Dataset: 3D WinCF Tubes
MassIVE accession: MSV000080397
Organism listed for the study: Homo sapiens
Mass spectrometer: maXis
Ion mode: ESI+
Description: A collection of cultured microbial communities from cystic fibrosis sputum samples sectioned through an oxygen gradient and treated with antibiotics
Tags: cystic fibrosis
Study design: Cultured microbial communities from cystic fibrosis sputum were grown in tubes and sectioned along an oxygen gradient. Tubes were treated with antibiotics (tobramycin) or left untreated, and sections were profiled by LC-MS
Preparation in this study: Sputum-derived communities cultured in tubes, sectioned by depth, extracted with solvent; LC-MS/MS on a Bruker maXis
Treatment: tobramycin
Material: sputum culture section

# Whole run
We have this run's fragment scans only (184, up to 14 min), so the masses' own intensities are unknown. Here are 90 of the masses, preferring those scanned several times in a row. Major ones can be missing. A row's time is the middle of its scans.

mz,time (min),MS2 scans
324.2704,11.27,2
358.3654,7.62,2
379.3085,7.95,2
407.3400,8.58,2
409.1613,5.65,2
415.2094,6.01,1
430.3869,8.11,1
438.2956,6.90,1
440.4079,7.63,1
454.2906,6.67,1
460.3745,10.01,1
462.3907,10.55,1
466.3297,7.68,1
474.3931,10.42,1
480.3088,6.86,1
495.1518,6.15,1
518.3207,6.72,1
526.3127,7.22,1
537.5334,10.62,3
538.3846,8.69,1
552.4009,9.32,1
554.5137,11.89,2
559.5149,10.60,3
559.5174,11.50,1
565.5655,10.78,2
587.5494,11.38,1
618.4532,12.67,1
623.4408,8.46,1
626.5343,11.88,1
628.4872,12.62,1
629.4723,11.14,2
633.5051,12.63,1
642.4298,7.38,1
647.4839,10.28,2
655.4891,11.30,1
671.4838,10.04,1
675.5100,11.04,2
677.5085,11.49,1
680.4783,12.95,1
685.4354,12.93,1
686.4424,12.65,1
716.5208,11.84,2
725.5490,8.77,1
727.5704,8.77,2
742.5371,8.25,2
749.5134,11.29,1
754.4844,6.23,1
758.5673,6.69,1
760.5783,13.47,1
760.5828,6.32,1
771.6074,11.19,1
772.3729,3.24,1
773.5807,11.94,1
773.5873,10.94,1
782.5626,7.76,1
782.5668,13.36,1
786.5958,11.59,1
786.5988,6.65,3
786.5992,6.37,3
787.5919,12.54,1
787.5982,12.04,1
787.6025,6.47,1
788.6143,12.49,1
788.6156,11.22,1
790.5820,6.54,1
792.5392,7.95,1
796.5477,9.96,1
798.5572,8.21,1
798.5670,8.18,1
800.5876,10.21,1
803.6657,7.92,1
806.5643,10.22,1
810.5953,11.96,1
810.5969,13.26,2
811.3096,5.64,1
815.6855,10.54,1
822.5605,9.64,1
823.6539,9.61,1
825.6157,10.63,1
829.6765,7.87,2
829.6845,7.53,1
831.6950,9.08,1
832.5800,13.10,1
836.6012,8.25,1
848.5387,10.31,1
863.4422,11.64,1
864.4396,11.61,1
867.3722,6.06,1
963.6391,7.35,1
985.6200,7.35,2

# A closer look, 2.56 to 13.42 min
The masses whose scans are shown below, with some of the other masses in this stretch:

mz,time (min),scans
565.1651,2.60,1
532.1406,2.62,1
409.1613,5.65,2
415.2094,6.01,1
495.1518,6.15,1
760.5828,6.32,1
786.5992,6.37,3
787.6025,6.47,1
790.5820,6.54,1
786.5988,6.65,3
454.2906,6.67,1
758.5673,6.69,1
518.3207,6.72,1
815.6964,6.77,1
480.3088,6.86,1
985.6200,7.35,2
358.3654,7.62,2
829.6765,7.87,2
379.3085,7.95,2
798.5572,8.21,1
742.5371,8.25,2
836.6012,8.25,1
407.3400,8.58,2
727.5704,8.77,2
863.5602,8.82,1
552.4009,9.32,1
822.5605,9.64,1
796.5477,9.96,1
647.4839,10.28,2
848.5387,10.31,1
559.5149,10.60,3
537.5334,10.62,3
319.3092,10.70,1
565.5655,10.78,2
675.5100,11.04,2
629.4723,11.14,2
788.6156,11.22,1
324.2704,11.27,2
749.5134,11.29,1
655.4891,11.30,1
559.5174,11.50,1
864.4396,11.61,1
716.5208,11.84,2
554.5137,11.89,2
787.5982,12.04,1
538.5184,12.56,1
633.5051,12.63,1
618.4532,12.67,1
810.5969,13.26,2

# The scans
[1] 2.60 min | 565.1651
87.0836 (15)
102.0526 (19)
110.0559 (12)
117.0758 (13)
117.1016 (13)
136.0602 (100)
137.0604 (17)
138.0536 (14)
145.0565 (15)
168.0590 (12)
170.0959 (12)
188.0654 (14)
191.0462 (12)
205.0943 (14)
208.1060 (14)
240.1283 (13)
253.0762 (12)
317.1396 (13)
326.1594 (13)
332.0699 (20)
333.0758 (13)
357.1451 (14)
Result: Small ions: 170.0959 C12H12N+, 117.1016 C5H13N2O+. Formula: undetermined. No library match.

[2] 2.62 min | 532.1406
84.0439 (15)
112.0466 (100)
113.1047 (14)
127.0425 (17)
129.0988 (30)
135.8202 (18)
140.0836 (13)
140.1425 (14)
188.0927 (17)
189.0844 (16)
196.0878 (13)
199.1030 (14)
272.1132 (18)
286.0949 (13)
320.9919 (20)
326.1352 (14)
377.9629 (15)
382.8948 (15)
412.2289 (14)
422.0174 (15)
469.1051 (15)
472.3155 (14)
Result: Small ions: 140.1425 C9H18N+, 84.0439 C4H6NO+. Formula: undetermined. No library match.

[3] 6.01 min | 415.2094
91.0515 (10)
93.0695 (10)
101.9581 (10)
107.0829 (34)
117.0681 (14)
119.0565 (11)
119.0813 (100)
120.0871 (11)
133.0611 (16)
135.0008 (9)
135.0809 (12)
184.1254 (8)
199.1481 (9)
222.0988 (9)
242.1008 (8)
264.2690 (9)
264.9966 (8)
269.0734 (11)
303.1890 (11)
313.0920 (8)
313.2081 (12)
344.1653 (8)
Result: Likely formula C22H32O6 ([M+Na]+, ion C22H32NaO6+). (p = 0.93).
Peaks: 199.1481 = C15H19+ | 135.0809 = C9H11O+ | 133.0611 = C7H10NaO+ | 93.0695 = C7H9+
Chance of each structure for C22H32O6 [M+Na]+: CC(=O)OCC(=CC(=O)O)CCC1C(C=O)=CC(O)C2C(C)(C)CCCC12C: 43% | other: 57%

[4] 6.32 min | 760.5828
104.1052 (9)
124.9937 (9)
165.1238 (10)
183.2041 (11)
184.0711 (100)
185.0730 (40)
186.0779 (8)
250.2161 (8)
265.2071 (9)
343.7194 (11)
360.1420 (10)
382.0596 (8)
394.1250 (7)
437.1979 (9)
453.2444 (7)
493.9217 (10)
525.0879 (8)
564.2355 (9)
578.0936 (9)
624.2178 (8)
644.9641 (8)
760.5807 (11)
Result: phosphatidylcholine; PC 34:1; C42H82NO8P; [M+H]+.
Peaks: 250.2161 = C16H28NO+

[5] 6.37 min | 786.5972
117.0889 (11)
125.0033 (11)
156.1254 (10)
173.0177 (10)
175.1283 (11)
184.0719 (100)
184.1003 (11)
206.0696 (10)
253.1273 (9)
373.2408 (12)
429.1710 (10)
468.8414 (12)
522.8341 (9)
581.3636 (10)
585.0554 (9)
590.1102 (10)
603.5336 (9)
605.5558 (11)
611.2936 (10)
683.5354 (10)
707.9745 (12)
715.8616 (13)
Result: Level 3: PC 36:2 | C44H84NO8P | [M+H]+. Only the total of carbons and double bonds is known.
Peaks: 683.5354 = C40H76O6P+ | 605.5558 = C36H78O4P+ | 603.5336 = C39H71O4+

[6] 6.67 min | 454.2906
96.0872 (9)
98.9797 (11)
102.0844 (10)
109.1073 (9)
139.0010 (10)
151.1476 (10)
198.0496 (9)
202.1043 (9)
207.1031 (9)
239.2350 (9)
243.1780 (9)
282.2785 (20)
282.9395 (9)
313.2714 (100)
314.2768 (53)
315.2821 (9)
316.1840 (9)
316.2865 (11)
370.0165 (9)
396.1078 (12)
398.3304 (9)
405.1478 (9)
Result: [M+H]+ of LPE 16:0, C21H44NO7P (rule-based lipid annotation).
Peaks: 313.2714 = C19H37O3+ | 282.2785 = C18H36NO+ | 239.2350 = C16H31O+ | 151.1476 = C11H19+

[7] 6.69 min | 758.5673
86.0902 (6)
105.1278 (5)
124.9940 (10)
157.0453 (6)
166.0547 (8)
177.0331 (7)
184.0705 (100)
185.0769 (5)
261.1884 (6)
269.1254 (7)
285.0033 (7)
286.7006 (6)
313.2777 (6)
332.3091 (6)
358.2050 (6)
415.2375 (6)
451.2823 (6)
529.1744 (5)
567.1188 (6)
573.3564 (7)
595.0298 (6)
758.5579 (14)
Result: phosphatidylcholine; PC 34:2; C42H80NO8P; [M+H]+.
Peaks: 758.5579 = C42H81NO8P+ precursor | 573.3564 = C30H54O8P+ | 451.2823 = C22H44O7P+

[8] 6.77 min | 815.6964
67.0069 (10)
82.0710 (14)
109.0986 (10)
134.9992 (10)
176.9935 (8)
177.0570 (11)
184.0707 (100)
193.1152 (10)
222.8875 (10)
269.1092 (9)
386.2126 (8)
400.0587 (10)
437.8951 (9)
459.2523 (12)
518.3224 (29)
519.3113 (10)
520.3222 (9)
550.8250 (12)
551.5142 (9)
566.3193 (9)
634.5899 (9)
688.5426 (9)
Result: Level 3: SM 42:1;O2 | C47H95N2O6P | [M+H]+.
Peaks: 551.5142 = C34H67N2O3+ | 176.9935 = C5H6O5P+

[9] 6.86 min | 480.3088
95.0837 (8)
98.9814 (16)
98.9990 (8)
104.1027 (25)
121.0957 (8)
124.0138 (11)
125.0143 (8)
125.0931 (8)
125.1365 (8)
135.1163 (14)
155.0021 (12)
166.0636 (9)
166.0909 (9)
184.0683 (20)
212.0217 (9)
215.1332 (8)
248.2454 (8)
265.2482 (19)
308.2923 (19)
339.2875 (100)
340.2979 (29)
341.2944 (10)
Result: Composition C23H47NO7P+; not identified further. (p = 0.99). Likely class: Glycerophospholipids.
Peaks: 339.2875 = C21H39O3+ | 308.2923 = C20H38NO+ | 135.1163 = C10H15+

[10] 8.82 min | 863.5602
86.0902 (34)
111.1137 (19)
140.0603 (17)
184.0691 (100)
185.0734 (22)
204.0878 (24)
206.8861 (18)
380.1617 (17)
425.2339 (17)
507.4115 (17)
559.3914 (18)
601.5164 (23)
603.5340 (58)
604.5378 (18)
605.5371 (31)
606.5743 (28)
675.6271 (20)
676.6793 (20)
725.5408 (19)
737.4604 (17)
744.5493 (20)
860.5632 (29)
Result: Tentative composition C45H84O13P+. This scan alone may not settle the call.

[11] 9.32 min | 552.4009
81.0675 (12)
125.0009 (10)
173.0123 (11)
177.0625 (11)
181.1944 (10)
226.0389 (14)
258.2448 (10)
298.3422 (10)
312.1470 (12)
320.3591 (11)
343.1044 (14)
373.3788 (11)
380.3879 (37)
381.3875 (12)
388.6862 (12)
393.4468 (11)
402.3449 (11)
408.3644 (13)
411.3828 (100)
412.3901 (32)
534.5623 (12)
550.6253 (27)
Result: lysophosphatidylethanolamine; LPE 23:0; C28H58NO7P; [M+H]+.
Peaks: 411.3828 = C26H51O3+ | 380.3879 = C25H50NO+ | 373.3788 = C27H49+ | 181.1944 = C13H25+

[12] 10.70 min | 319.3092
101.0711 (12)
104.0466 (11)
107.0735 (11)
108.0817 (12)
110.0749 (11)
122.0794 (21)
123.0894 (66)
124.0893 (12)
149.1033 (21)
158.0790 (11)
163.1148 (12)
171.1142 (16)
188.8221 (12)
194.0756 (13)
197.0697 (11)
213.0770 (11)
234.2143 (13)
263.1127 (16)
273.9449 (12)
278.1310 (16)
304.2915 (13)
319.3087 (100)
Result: Small ions: 108.0817 C7H10N+, 101.0711 C4H9N2O+. Formula: undetermined. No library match.

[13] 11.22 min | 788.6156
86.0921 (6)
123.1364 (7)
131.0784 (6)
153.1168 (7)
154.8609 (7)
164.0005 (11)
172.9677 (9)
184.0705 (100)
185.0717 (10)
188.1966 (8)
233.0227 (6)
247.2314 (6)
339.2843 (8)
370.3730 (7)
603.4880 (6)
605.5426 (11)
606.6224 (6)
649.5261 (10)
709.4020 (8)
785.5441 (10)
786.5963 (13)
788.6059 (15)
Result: PC 36:1, C44H86NO8P, [M+H]+; phosphatidylcholine by its class-specific fragments.

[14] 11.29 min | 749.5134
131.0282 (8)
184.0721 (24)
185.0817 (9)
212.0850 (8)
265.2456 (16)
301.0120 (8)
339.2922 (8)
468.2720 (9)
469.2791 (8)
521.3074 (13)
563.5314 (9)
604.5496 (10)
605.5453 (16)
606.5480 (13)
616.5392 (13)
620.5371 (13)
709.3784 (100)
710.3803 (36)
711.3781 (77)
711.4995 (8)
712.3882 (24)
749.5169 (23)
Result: Tentative composition C43H74O8P+. Some main peaks are unassigned, so the spectrum may be mixed.

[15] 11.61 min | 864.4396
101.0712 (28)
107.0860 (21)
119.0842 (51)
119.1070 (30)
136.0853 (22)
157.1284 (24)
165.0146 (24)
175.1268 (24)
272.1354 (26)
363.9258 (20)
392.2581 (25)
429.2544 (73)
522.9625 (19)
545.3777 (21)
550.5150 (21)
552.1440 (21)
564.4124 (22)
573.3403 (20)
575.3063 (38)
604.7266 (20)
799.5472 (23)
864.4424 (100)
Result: Small ions: 119.1070 C6H15O2+, 107.0860 C8H11+, 101.0712 C4H9N2O+. Formula: undetermined. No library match.

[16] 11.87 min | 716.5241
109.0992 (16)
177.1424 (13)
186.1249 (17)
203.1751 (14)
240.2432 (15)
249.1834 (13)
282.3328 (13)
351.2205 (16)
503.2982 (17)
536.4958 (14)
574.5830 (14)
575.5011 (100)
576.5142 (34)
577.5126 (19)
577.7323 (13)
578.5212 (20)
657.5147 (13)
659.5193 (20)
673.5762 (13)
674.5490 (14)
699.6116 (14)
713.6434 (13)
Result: Fragments are those of a phosphatidylethanolamine. Mass fits PE 34:2, C39H74NO8P, as [M+H]+.
Peaks: 575.5011 = C37H67O4+ | 249.1834 = C16H25O2+

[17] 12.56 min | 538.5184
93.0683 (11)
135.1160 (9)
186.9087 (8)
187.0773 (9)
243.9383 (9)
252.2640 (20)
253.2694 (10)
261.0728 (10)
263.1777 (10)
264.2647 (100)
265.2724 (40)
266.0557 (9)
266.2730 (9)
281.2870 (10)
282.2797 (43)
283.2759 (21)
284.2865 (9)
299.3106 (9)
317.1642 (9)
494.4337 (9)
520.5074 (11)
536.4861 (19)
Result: ceramide; Cer 18:1;O2/16:0; C34H67NO3; [M+H]+.
Peaks: 520.5074 = C34H66NO2+ | 282.2797 = C18H36NO+ | 135.1160 = C10H15+ | 93.0683 = C7H9+

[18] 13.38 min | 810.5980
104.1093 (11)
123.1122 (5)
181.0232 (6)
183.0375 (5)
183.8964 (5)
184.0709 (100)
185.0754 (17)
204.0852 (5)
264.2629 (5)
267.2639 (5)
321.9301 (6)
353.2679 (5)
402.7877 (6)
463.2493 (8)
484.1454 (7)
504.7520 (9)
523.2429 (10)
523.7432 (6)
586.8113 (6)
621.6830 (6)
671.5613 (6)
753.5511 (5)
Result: phosphatidylcholine; PC 38:4; C46H84NO8P; [M+H]+. Sum composition; the individual chains are not resolved.
Peaks: 671.5613 = C43H75O5+ | 353.2679 = C21H37O4+ | 204.0852 = C8H14NO5+

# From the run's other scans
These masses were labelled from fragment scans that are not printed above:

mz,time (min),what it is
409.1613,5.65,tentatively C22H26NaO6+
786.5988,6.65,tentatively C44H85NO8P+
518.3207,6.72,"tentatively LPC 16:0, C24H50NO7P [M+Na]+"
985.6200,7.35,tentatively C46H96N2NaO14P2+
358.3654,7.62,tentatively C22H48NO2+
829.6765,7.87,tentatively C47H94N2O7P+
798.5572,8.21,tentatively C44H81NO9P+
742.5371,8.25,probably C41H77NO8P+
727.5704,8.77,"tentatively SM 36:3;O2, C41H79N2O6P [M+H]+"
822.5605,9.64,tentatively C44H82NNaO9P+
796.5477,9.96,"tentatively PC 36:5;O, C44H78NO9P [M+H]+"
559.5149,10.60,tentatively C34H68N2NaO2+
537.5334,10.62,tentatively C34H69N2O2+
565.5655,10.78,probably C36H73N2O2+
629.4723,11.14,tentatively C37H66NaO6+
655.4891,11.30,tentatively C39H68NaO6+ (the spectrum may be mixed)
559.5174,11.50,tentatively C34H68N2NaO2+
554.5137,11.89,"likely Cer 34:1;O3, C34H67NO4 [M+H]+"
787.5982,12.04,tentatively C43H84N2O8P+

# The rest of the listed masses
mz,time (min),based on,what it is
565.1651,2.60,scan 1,unlabelled
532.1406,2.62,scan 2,unlabelled
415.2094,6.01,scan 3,probably C22H32O6 [M+Na]+
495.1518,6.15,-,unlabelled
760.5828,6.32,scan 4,"PC 34:1, C42H82NO8P [M+H]+"
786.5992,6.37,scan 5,"PC 36:2, C44H84NO8P [M+H]+"
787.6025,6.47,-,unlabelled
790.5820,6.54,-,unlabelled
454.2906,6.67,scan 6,"LPE 16:0, C21H44NO7P [M+H]+"
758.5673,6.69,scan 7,"PC 34:2, C42H80NO8P [M+H]+"
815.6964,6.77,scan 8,"SM 42:1;O2, C47H95N2O6P [M+H]+"
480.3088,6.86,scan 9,C23H47NO7P+
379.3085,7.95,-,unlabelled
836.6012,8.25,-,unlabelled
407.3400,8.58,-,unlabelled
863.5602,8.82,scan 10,tentatively C45H84O13P+
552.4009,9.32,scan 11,"LPE 23:0, C28H58NO7P [M+H]+"
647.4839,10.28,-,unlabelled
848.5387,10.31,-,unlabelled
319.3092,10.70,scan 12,unlabelled
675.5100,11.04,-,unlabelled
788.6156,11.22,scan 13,"PC 36:1, C44H86NO8P [M+H]+"
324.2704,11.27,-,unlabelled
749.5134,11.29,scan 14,tentatively C43H74O8P+ (the spectrum may be mixed)
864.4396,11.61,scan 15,unlabelled
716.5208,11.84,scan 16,"PE 34:2, C39H74NO8P [M+H]+"
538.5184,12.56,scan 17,"Cer 18:1;O2/16:0, C34H67NO3 [M+H]+"
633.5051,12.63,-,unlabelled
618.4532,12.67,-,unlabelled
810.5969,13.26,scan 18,"PC 38:4, C46H84NO8P [M+H]+"